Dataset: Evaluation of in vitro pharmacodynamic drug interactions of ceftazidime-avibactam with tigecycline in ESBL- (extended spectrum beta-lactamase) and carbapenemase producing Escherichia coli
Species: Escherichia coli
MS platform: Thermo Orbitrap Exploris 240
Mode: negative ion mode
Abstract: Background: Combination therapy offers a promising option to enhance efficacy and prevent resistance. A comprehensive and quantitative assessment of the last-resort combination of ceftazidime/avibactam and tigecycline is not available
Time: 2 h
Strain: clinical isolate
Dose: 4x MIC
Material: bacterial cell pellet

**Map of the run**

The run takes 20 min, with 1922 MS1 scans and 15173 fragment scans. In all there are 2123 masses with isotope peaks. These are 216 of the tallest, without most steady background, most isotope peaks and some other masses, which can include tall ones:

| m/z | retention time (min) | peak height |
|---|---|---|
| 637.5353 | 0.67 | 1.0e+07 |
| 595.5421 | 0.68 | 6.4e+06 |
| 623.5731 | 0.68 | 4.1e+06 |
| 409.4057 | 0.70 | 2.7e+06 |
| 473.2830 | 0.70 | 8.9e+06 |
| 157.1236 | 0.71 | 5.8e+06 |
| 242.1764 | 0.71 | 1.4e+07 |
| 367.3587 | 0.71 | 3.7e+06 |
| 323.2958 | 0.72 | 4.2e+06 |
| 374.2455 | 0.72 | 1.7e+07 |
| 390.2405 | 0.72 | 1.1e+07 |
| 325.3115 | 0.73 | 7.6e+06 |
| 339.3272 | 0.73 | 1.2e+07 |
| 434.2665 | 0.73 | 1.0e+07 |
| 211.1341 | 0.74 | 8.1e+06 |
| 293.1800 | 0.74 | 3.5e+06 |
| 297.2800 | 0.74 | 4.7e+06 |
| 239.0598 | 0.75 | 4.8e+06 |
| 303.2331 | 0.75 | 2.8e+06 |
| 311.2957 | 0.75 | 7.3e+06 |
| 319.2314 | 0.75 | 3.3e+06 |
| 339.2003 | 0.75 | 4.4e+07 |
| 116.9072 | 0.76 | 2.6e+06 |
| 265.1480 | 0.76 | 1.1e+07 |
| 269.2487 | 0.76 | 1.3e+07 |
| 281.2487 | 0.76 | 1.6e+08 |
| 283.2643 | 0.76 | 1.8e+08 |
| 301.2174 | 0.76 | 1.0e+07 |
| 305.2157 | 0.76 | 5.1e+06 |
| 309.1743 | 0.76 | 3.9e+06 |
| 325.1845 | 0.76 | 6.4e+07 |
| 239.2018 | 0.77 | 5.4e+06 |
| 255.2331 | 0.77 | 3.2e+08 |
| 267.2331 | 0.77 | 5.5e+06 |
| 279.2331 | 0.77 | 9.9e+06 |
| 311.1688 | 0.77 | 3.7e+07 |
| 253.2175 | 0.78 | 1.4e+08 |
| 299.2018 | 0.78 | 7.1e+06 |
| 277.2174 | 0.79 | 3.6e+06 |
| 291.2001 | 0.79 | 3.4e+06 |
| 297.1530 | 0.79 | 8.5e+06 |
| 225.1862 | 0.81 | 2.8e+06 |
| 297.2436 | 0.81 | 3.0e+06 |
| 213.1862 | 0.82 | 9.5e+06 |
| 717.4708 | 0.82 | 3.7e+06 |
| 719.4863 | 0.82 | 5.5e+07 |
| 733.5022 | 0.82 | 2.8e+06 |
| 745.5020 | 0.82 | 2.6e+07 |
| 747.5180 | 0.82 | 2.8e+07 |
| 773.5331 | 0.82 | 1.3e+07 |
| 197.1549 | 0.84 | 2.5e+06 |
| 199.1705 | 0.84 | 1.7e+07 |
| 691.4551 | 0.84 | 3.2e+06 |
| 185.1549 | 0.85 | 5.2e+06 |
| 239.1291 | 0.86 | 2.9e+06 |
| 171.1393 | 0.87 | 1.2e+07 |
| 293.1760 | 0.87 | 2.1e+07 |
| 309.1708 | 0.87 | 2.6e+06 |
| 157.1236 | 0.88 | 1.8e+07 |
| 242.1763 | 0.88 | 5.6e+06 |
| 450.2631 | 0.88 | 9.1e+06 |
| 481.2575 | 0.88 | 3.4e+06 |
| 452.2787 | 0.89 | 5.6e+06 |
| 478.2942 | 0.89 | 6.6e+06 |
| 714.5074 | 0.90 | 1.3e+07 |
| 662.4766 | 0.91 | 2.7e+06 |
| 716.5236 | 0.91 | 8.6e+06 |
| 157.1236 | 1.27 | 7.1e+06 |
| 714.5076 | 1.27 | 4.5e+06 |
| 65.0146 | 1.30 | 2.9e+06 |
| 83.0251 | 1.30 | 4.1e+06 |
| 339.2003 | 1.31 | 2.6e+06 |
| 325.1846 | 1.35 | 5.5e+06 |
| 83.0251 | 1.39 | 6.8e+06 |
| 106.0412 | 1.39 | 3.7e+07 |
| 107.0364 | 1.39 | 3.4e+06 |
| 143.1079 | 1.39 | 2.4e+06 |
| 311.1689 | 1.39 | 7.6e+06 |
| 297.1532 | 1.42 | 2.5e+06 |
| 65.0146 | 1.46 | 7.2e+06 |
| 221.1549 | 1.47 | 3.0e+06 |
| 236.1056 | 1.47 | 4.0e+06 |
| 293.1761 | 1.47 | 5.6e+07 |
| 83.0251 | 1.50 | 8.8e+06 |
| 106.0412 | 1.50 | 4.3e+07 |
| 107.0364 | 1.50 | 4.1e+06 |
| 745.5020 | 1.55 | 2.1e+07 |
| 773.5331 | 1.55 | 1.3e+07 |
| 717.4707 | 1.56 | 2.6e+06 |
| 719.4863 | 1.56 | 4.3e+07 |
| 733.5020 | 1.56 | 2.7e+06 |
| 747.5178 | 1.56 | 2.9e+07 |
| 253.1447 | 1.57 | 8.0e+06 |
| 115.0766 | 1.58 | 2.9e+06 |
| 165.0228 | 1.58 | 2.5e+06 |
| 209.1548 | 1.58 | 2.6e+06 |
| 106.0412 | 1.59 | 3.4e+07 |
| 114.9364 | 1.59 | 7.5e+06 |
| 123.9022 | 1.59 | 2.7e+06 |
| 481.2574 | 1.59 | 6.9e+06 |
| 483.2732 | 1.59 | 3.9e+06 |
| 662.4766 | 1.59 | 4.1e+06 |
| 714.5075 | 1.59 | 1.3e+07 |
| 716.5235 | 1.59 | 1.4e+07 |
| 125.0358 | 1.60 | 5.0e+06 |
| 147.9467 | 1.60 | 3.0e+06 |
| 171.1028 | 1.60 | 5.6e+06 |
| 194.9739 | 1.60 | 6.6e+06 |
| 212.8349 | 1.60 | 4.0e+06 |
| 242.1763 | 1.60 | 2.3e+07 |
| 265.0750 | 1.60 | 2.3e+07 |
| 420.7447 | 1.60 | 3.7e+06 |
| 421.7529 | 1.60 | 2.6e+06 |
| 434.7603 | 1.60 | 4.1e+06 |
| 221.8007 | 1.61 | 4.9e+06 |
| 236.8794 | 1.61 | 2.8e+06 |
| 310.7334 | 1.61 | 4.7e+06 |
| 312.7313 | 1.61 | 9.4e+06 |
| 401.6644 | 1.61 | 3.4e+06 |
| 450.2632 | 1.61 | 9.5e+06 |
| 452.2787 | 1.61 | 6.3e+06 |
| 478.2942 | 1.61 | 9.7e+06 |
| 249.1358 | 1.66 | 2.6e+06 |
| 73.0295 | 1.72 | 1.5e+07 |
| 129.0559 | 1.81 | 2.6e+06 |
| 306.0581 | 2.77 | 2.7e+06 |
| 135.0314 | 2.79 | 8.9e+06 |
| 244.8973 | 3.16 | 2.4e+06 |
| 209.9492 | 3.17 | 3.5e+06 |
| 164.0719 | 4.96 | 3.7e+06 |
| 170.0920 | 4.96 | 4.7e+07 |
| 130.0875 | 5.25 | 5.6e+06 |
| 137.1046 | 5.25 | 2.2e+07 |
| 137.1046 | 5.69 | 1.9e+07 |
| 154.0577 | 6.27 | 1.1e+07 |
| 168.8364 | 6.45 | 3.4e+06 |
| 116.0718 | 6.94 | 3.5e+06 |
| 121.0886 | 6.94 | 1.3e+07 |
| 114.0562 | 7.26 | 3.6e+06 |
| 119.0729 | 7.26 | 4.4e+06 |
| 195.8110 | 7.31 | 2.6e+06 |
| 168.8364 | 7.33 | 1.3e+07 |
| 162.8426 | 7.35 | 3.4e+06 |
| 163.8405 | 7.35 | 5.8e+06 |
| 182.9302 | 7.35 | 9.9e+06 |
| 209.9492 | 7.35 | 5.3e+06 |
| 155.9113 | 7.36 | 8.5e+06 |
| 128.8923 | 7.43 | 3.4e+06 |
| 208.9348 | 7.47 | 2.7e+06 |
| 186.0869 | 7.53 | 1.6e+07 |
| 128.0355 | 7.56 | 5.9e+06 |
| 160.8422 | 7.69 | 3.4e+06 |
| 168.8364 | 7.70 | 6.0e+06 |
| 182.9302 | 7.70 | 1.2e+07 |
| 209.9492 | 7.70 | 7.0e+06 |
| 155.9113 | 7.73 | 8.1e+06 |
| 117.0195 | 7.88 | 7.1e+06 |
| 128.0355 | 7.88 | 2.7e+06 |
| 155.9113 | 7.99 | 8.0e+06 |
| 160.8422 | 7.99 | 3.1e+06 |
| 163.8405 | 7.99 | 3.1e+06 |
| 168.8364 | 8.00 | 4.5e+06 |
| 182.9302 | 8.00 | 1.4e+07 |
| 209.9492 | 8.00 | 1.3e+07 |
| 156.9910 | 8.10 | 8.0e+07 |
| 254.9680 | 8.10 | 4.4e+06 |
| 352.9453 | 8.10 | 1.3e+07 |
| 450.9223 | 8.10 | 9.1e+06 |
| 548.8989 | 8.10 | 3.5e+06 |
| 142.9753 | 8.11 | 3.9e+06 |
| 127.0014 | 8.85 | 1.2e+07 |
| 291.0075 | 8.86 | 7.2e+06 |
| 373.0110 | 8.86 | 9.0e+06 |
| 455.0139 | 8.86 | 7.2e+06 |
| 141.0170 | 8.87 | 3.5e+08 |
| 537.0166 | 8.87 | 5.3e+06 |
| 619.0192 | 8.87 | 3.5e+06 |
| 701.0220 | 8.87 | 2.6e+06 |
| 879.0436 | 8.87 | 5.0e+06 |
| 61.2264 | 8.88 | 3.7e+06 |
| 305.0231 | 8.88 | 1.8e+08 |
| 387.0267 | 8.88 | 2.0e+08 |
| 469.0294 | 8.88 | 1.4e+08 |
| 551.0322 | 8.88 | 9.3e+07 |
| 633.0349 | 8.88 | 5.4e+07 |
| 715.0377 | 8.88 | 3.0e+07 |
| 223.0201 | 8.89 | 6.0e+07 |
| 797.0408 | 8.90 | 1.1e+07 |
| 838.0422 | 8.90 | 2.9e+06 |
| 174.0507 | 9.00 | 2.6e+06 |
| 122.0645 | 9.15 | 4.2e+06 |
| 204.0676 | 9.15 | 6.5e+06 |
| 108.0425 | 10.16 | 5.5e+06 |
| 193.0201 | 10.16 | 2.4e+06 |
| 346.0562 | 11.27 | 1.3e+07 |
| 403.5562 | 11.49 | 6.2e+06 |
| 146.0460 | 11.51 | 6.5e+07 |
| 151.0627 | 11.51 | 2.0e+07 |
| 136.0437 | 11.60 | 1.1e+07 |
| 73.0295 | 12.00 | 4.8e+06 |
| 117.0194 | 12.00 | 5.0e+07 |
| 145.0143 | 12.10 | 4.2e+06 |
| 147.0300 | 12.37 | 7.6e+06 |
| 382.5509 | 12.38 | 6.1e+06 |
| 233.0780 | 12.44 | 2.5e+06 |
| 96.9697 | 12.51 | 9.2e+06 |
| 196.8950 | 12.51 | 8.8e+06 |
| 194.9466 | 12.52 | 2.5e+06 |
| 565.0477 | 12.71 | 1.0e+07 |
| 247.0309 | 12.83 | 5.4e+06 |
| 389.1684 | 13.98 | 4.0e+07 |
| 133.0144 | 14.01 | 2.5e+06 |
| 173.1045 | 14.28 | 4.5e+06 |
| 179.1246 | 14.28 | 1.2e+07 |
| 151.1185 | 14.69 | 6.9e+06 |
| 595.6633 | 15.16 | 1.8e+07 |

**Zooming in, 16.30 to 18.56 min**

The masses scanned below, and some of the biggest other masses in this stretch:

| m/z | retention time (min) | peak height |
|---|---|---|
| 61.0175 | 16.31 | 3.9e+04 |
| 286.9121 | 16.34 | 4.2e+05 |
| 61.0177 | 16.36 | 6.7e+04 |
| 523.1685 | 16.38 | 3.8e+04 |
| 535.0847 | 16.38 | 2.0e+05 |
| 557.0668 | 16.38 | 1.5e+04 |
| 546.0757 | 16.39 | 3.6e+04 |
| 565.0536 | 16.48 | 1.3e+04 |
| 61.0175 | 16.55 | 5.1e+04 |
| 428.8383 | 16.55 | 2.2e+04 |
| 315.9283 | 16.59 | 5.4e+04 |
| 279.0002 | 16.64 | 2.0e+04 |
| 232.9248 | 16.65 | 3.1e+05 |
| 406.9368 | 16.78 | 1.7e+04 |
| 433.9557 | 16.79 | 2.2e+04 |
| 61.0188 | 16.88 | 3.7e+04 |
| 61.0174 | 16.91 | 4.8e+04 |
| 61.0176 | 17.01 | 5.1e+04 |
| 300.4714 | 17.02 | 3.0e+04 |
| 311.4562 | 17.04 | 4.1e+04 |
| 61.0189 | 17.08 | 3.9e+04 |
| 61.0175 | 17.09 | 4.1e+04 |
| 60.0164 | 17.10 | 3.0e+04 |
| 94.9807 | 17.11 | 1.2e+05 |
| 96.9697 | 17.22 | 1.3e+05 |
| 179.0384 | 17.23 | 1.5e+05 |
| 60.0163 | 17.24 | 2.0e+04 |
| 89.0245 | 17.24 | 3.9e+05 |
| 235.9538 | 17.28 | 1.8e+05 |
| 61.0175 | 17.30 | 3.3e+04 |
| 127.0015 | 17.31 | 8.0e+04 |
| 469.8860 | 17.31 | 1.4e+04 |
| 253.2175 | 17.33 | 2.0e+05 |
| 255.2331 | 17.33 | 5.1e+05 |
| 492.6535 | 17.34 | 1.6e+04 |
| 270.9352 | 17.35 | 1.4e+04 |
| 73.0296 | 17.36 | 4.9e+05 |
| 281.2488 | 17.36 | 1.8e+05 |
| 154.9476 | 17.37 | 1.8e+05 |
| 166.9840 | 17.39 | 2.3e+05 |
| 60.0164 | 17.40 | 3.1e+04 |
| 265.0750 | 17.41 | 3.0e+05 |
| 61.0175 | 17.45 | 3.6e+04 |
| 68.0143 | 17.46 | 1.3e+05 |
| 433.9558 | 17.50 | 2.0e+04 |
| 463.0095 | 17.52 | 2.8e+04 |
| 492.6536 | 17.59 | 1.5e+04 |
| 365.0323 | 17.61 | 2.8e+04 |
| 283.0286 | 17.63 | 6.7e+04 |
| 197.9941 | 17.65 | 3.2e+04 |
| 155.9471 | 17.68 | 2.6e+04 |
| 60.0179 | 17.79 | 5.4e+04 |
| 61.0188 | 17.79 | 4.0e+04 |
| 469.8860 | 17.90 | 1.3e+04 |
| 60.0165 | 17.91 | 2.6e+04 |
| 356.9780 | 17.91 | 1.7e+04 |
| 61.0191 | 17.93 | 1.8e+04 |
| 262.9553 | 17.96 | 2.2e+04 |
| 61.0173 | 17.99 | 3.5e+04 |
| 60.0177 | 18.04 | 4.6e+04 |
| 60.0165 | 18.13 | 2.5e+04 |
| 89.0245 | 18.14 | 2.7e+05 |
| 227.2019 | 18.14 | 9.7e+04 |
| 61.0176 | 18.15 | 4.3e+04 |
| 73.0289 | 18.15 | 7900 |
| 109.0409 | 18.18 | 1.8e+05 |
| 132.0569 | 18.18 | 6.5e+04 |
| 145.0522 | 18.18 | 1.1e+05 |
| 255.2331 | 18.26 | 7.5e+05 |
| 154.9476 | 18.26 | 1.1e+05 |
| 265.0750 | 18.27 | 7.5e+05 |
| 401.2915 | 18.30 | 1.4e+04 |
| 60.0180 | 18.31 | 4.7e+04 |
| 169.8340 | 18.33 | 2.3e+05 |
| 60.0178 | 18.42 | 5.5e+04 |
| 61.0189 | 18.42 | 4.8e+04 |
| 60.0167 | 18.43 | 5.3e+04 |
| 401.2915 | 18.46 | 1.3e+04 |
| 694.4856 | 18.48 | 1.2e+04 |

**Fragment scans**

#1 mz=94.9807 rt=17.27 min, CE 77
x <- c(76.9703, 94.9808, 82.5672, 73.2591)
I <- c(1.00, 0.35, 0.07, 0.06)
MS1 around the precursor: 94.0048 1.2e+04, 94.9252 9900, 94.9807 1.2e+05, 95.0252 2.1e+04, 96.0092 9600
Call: Likely formula CH4O3S ([M-H]-, ion CH3O3S-). A better scan would help confirm this. Estimated probability 0.72.
Annotated peaks:
76.9703 CHO2S- loss of H2O
94.9808 CH3O3S- (precursor)
Chance of each structure for CH4O3S [M-H]-:
Methanesulfonic acid, CS(=O)(=O)O: 0.29
C=S(=O)(O)O: 0.05
hydroxymethanesulfinic acid, O=S(O)CO: 0.03
something else: 0.63

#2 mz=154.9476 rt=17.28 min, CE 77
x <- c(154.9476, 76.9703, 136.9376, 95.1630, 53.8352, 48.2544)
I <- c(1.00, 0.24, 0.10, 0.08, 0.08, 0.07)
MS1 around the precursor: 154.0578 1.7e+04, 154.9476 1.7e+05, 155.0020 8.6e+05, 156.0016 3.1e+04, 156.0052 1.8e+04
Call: Best ion formula, uncertain: C2H3O4S2-. A better scan would help confirm this. Estimated probability 0.89. The spectrum may be mixed.
Annotated peaks:
76.9703 CHO2S- loss of CH2O2S
136.9376 C2HO3S2- loss of H2O
154.9476 C2H3O4S2- (precursor)

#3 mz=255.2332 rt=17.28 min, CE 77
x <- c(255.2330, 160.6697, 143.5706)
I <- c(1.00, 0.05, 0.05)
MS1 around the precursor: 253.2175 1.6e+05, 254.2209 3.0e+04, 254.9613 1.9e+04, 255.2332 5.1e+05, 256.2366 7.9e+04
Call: Composition C16H31O2-; not identified further. A better scan would help confirm this.

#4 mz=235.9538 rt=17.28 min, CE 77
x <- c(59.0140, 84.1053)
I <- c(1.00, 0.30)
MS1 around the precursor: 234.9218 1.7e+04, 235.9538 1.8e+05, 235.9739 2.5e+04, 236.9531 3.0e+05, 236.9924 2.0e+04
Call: Reads as inorganic or metal-containing ion. A better scan would help confirm this. Estimated probability 0.78.

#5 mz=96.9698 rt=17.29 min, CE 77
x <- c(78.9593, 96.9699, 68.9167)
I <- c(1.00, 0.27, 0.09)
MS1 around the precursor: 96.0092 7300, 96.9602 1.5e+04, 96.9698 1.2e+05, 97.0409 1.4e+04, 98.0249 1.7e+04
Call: Best ion formula, uncertain: CH2ClO3-. A better scan would help confirm this. Estimated probability 0.89.
Annotated peaks:
78.9593 CClO2- loss of H2O
96.9699 CH2ClO3- (precursor)
Chance of each structure for CH3ClO3 [M-H]-:
chloromethanetriol, OC(O)(O)Cl: 0.23
something else: 0.77

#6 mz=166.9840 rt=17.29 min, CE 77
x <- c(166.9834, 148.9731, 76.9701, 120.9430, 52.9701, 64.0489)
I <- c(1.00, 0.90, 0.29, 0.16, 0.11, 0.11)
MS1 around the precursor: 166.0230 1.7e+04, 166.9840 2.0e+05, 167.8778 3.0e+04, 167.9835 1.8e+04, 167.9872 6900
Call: Reads as inorganic or metal-containing ion. Estimated probability 0.65.

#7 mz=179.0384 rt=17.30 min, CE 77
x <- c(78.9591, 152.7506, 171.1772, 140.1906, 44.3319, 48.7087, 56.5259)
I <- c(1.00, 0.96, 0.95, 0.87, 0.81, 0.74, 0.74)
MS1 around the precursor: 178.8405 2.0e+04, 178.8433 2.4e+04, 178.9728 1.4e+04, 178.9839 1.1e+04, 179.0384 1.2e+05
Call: Best ion formula, uncertain: C6H11O4S-. A better scan would help confirm this. Much of the strong signal is not assigned to this ion.

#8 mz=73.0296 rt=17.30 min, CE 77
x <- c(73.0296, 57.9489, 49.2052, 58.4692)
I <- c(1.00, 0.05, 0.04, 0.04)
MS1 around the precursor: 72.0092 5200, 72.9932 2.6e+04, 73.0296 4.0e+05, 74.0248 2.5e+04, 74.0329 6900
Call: Composition C3H5O2-; not identified further. A better scan would help confirm this.

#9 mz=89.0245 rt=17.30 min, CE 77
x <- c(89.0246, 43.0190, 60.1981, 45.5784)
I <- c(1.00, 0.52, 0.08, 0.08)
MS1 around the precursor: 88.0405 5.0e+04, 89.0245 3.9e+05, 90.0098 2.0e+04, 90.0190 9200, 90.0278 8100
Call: Composition C3H5O3-; not identified further. A better scan would help confirm this. Estimated probability 0.98.
Annotated peaks:
43.0190 C2H3O- loss of CH2O2
89.0246 C3H5O3- (precursor)

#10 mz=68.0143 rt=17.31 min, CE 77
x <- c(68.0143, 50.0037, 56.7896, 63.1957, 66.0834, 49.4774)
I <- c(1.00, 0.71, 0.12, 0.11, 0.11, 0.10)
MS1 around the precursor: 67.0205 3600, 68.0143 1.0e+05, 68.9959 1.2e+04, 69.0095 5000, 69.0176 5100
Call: Likely formula C3H3NO ([M-H]-, ion C3H2NO-). A better scan would help confirm this. Estimated probability 0.91.
Annotated peaks:
50.0037 C3N- loss of H2O
68.0143 C3H2NO- (precursor)

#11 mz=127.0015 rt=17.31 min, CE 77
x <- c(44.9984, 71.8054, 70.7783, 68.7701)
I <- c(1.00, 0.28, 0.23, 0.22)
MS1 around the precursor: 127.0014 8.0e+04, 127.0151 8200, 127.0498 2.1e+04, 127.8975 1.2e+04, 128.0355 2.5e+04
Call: Likely salt cluster ion: C3H4O4Na-. A better scan would help confirm this. Estimated probability 0.95.

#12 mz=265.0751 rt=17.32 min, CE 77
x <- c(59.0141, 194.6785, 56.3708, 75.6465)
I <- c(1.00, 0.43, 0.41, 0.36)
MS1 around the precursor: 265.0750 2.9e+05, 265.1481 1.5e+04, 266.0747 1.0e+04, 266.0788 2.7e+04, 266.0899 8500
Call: Best ion formula, uncertain: C10H17O6S-. A better scan would help confirm this. Much of the strong signal is not assigned to this ion.

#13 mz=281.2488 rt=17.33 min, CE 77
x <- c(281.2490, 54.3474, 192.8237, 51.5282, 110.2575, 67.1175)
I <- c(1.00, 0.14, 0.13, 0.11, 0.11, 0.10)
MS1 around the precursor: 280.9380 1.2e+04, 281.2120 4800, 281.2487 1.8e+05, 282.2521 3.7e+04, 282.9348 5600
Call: Composition C18H33O2-; not identified further. A better scan would help confirm this.

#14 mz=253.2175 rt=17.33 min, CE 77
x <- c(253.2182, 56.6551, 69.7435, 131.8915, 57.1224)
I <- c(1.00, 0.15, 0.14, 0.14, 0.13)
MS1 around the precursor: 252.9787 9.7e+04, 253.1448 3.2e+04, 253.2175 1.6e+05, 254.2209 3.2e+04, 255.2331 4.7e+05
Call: Composition C16H29O2-; not identified further. A better scan would help confirm this.

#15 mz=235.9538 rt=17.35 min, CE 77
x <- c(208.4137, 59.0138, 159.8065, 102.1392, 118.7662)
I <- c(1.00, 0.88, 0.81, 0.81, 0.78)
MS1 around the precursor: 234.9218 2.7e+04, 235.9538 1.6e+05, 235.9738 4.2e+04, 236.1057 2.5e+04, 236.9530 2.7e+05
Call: Reads as inorganic or metal-containing ion. A better scan would help confirm this. Estimated probability 0.78.

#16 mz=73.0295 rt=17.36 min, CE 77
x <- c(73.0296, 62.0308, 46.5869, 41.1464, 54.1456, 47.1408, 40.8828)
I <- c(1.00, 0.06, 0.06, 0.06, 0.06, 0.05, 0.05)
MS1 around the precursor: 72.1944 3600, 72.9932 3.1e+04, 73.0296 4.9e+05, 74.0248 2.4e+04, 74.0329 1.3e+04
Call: Best ion formula, uncertain: C3H5O2-. A better scan would help confirm this.

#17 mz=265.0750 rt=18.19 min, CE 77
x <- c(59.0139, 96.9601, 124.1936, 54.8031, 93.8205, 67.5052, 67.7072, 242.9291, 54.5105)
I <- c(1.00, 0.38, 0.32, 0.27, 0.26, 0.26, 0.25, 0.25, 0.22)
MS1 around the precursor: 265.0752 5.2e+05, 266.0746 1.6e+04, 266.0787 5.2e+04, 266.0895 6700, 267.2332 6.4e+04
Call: Best ion formula, uncertain: C10H17O6S-. Much of the strong signal is not assigned to this ion.

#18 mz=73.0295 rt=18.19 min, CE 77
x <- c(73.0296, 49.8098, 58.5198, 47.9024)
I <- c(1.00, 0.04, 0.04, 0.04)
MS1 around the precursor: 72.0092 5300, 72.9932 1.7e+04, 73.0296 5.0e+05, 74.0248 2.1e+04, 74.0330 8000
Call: Composition C3H5O2-; not identified further. A better scan would help confirm this.

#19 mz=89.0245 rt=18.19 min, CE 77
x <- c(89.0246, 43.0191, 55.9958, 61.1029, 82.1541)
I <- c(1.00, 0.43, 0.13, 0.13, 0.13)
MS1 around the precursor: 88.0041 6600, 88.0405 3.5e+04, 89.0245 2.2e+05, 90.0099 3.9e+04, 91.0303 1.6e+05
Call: Composition C3H5O3-; not identified further. Estimated probability 1.00.
Annotated peaks:
43.0191 C2H3O- loss of CH2O2
89.0246 C3H5O3- (precursor)

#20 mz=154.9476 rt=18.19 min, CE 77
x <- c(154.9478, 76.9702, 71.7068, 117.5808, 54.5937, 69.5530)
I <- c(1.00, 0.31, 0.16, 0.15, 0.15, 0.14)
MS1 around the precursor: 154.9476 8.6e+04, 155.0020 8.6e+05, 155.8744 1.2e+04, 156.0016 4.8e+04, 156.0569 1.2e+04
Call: Best ion formula, uncertain: C2H3O4S2-. A better scan would help confirm this. The spectrum may be mixed.

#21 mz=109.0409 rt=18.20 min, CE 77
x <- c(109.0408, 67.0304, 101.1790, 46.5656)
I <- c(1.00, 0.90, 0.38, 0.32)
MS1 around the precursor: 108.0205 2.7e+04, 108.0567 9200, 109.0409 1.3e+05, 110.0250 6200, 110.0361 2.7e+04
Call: Likely formula C5H6N2O ([M-H]-, ion C5H5N2O-). A better scan would help confirm this. Estimated probability 0.92.
Annotated peaks:
67.0304 C3H3N2- loss of C2H2O
109.0408 C5H5N2O- (precursor)
Chance of each structure for C5H6N2O [M-H]-:
N-[(Z)-2-cyanoethenyl]acetamide, CC(=O)NC=CC#N: 0.39
N-(1-cyanoethenyl)acetamide, C=C(C#N)NC(C)=O: 0.07
something else: 0.54

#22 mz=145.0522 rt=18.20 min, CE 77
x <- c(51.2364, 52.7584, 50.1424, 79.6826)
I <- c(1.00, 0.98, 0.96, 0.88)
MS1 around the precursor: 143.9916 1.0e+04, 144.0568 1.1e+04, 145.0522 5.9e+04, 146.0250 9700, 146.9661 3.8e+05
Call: Composition C7H5N4-; not identified further. A better scan would help confirm this. Much of the strong signal is not assigned to this ion.

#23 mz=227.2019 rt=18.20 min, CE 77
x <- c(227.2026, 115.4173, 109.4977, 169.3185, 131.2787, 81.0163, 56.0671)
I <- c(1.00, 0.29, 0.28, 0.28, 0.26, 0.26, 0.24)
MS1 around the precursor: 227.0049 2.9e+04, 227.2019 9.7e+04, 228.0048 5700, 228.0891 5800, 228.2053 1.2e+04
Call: Best ion formula, uncertain: C14H27O2-. A better scan would help confirm this. Much of the strong signal is not assigned to this ion.

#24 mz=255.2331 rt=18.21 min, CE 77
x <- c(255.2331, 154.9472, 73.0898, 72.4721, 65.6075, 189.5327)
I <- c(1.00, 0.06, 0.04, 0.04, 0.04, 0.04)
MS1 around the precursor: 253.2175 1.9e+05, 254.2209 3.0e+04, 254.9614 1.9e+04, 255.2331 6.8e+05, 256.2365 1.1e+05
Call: Composition C16H31O2-; not identified further. A better scan would help confirm this.

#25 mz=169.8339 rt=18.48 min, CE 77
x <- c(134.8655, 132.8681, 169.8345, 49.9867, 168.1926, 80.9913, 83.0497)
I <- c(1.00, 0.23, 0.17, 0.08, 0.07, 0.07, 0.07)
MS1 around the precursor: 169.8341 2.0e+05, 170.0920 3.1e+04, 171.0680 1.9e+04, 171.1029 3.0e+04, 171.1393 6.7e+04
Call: Reads as inorganic or metal-containing ion. Estimated probability 0.65.

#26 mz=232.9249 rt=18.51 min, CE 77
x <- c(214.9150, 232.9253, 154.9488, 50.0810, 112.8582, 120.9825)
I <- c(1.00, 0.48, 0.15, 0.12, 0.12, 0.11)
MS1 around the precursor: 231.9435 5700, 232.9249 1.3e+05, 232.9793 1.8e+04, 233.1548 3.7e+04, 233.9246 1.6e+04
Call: Reads as inorganic or metal-containing ion. Estimated probability 0.65.

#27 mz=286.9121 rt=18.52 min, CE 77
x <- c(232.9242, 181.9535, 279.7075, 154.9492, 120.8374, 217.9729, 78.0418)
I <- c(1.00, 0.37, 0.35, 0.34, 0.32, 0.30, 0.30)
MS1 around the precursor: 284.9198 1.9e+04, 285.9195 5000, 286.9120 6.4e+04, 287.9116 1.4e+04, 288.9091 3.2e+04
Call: Reads as inorganic or metal-containing ion. Estimated probability 0.65.

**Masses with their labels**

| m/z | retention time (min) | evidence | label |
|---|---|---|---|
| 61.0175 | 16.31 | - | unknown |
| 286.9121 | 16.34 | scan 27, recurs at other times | probably an inorganic or metal-containing ion (perhaps background, or a peak's tail) |
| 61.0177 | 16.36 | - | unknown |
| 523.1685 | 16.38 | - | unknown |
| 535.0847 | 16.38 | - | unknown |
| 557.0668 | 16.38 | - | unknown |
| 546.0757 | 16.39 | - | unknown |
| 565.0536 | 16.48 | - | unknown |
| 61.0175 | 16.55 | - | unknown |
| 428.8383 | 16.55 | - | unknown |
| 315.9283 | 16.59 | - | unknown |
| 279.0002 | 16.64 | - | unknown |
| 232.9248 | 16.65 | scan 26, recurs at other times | probably an inorganic or metal-containing ion (perhaps background, or a peak's tail) |
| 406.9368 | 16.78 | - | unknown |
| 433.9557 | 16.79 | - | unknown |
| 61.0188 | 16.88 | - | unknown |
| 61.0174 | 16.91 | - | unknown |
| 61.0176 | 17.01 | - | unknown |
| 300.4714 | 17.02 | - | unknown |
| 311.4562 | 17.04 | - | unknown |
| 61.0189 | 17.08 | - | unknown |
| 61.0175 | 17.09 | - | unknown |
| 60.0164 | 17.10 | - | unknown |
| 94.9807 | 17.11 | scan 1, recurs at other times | probably CH4O3S [M-H]- (perhaps background, or a peak's tail) |
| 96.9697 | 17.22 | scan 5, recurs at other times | tentatively CH2ClO3- (perhaps background, or a peak's tail) |
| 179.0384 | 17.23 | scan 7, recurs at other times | tentatively C6H11O4S- (the spectrum may be mixed) (perhaps background, or a peak's tail) |
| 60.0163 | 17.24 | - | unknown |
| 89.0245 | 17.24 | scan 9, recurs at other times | probably C3H5O3- (perhaps background, or a peak's tail) |
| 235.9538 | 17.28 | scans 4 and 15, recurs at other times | probably an inorganic or metal-containing ion (perhaps background, or a peak's tail) |
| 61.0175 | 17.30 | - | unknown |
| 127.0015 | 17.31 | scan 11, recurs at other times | probably a salt cluster ion (perhaps background, or a peak's tail) |
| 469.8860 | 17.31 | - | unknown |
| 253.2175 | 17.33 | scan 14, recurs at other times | probably C16H29O2- (perhaps background, or a peak's tail) |
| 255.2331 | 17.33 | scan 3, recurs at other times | probably C16H31O2- (perhaps background, or a peak's tail) |
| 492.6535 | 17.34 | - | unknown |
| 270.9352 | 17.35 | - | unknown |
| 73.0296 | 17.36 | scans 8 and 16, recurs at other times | probably C3H5O2- (perhaps background, or a peak's tail) |
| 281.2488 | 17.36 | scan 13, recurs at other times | probably C18H33O2- (perhaps background, or a peak's tail) |
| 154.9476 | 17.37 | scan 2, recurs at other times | tentatively C2H3O4S2- (the spectrum may be mixed) (perhaps background, or a peak's tail) |
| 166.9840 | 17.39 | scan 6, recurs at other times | probably an inorganic or metal-containing ion (perhaps background, or a peak's tail) |
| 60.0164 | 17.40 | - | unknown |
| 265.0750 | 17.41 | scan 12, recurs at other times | tentatively C10H17O6S- (the spectrum may be mixed) (perhaps background, or a peak's tail) |
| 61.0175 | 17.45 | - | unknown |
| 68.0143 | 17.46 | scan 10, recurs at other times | probably C3H3NO [M-H]- (perhaps background, or a peak's tail) |
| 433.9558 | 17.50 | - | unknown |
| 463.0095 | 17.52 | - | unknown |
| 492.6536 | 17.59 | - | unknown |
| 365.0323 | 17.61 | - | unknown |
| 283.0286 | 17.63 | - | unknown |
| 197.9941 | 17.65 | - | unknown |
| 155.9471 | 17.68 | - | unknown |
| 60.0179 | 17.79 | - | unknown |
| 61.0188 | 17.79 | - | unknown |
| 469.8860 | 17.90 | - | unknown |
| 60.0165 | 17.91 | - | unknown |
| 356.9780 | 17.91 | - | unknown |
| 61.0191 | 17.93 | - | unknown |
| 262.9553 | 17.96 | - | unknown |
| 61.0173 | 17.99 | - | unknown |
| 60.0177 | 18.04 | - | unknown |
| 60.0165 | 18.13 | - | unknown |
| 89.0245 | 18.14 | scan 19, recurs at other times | C3H5O3- (perhaps background, or a peak's tail) |
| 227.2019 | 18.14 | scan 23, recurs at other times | tentatively C14H27O2- (the spectrum may be mixed) (perhaps background, or a peak's tail) |
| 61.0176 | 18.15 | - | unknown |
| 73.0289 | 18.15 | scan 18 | probably C3H5O2- |
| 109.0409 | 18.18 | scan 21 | probably C5H6N2O [M-H]- |
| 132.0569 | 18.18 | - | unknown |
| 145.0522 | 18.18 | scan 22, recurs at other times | probably C7H5N4- (the spectrum may be mixed) (perhaps background, or a peak's tail) |
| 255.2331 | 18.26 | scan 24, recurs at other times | probably C16H31O2- (perhaps background, or a peak's tail) |
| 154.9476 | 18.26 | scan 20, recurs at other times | tentatively C2H3O4S2- (the spectrum may be mixed) (perhaps background, or a peak's tail) |
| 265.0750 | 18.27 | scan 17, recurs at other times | tentatively C10H17O6S- (the spectrum may be mixed) (perhaps background, or a peak's tail) |
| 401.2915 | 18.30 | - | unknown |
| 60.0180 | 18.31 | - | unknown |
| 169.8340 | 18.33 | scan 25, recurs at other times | probably an inorganic or metal-containing ion (perhaps background, or a peak's tail) |
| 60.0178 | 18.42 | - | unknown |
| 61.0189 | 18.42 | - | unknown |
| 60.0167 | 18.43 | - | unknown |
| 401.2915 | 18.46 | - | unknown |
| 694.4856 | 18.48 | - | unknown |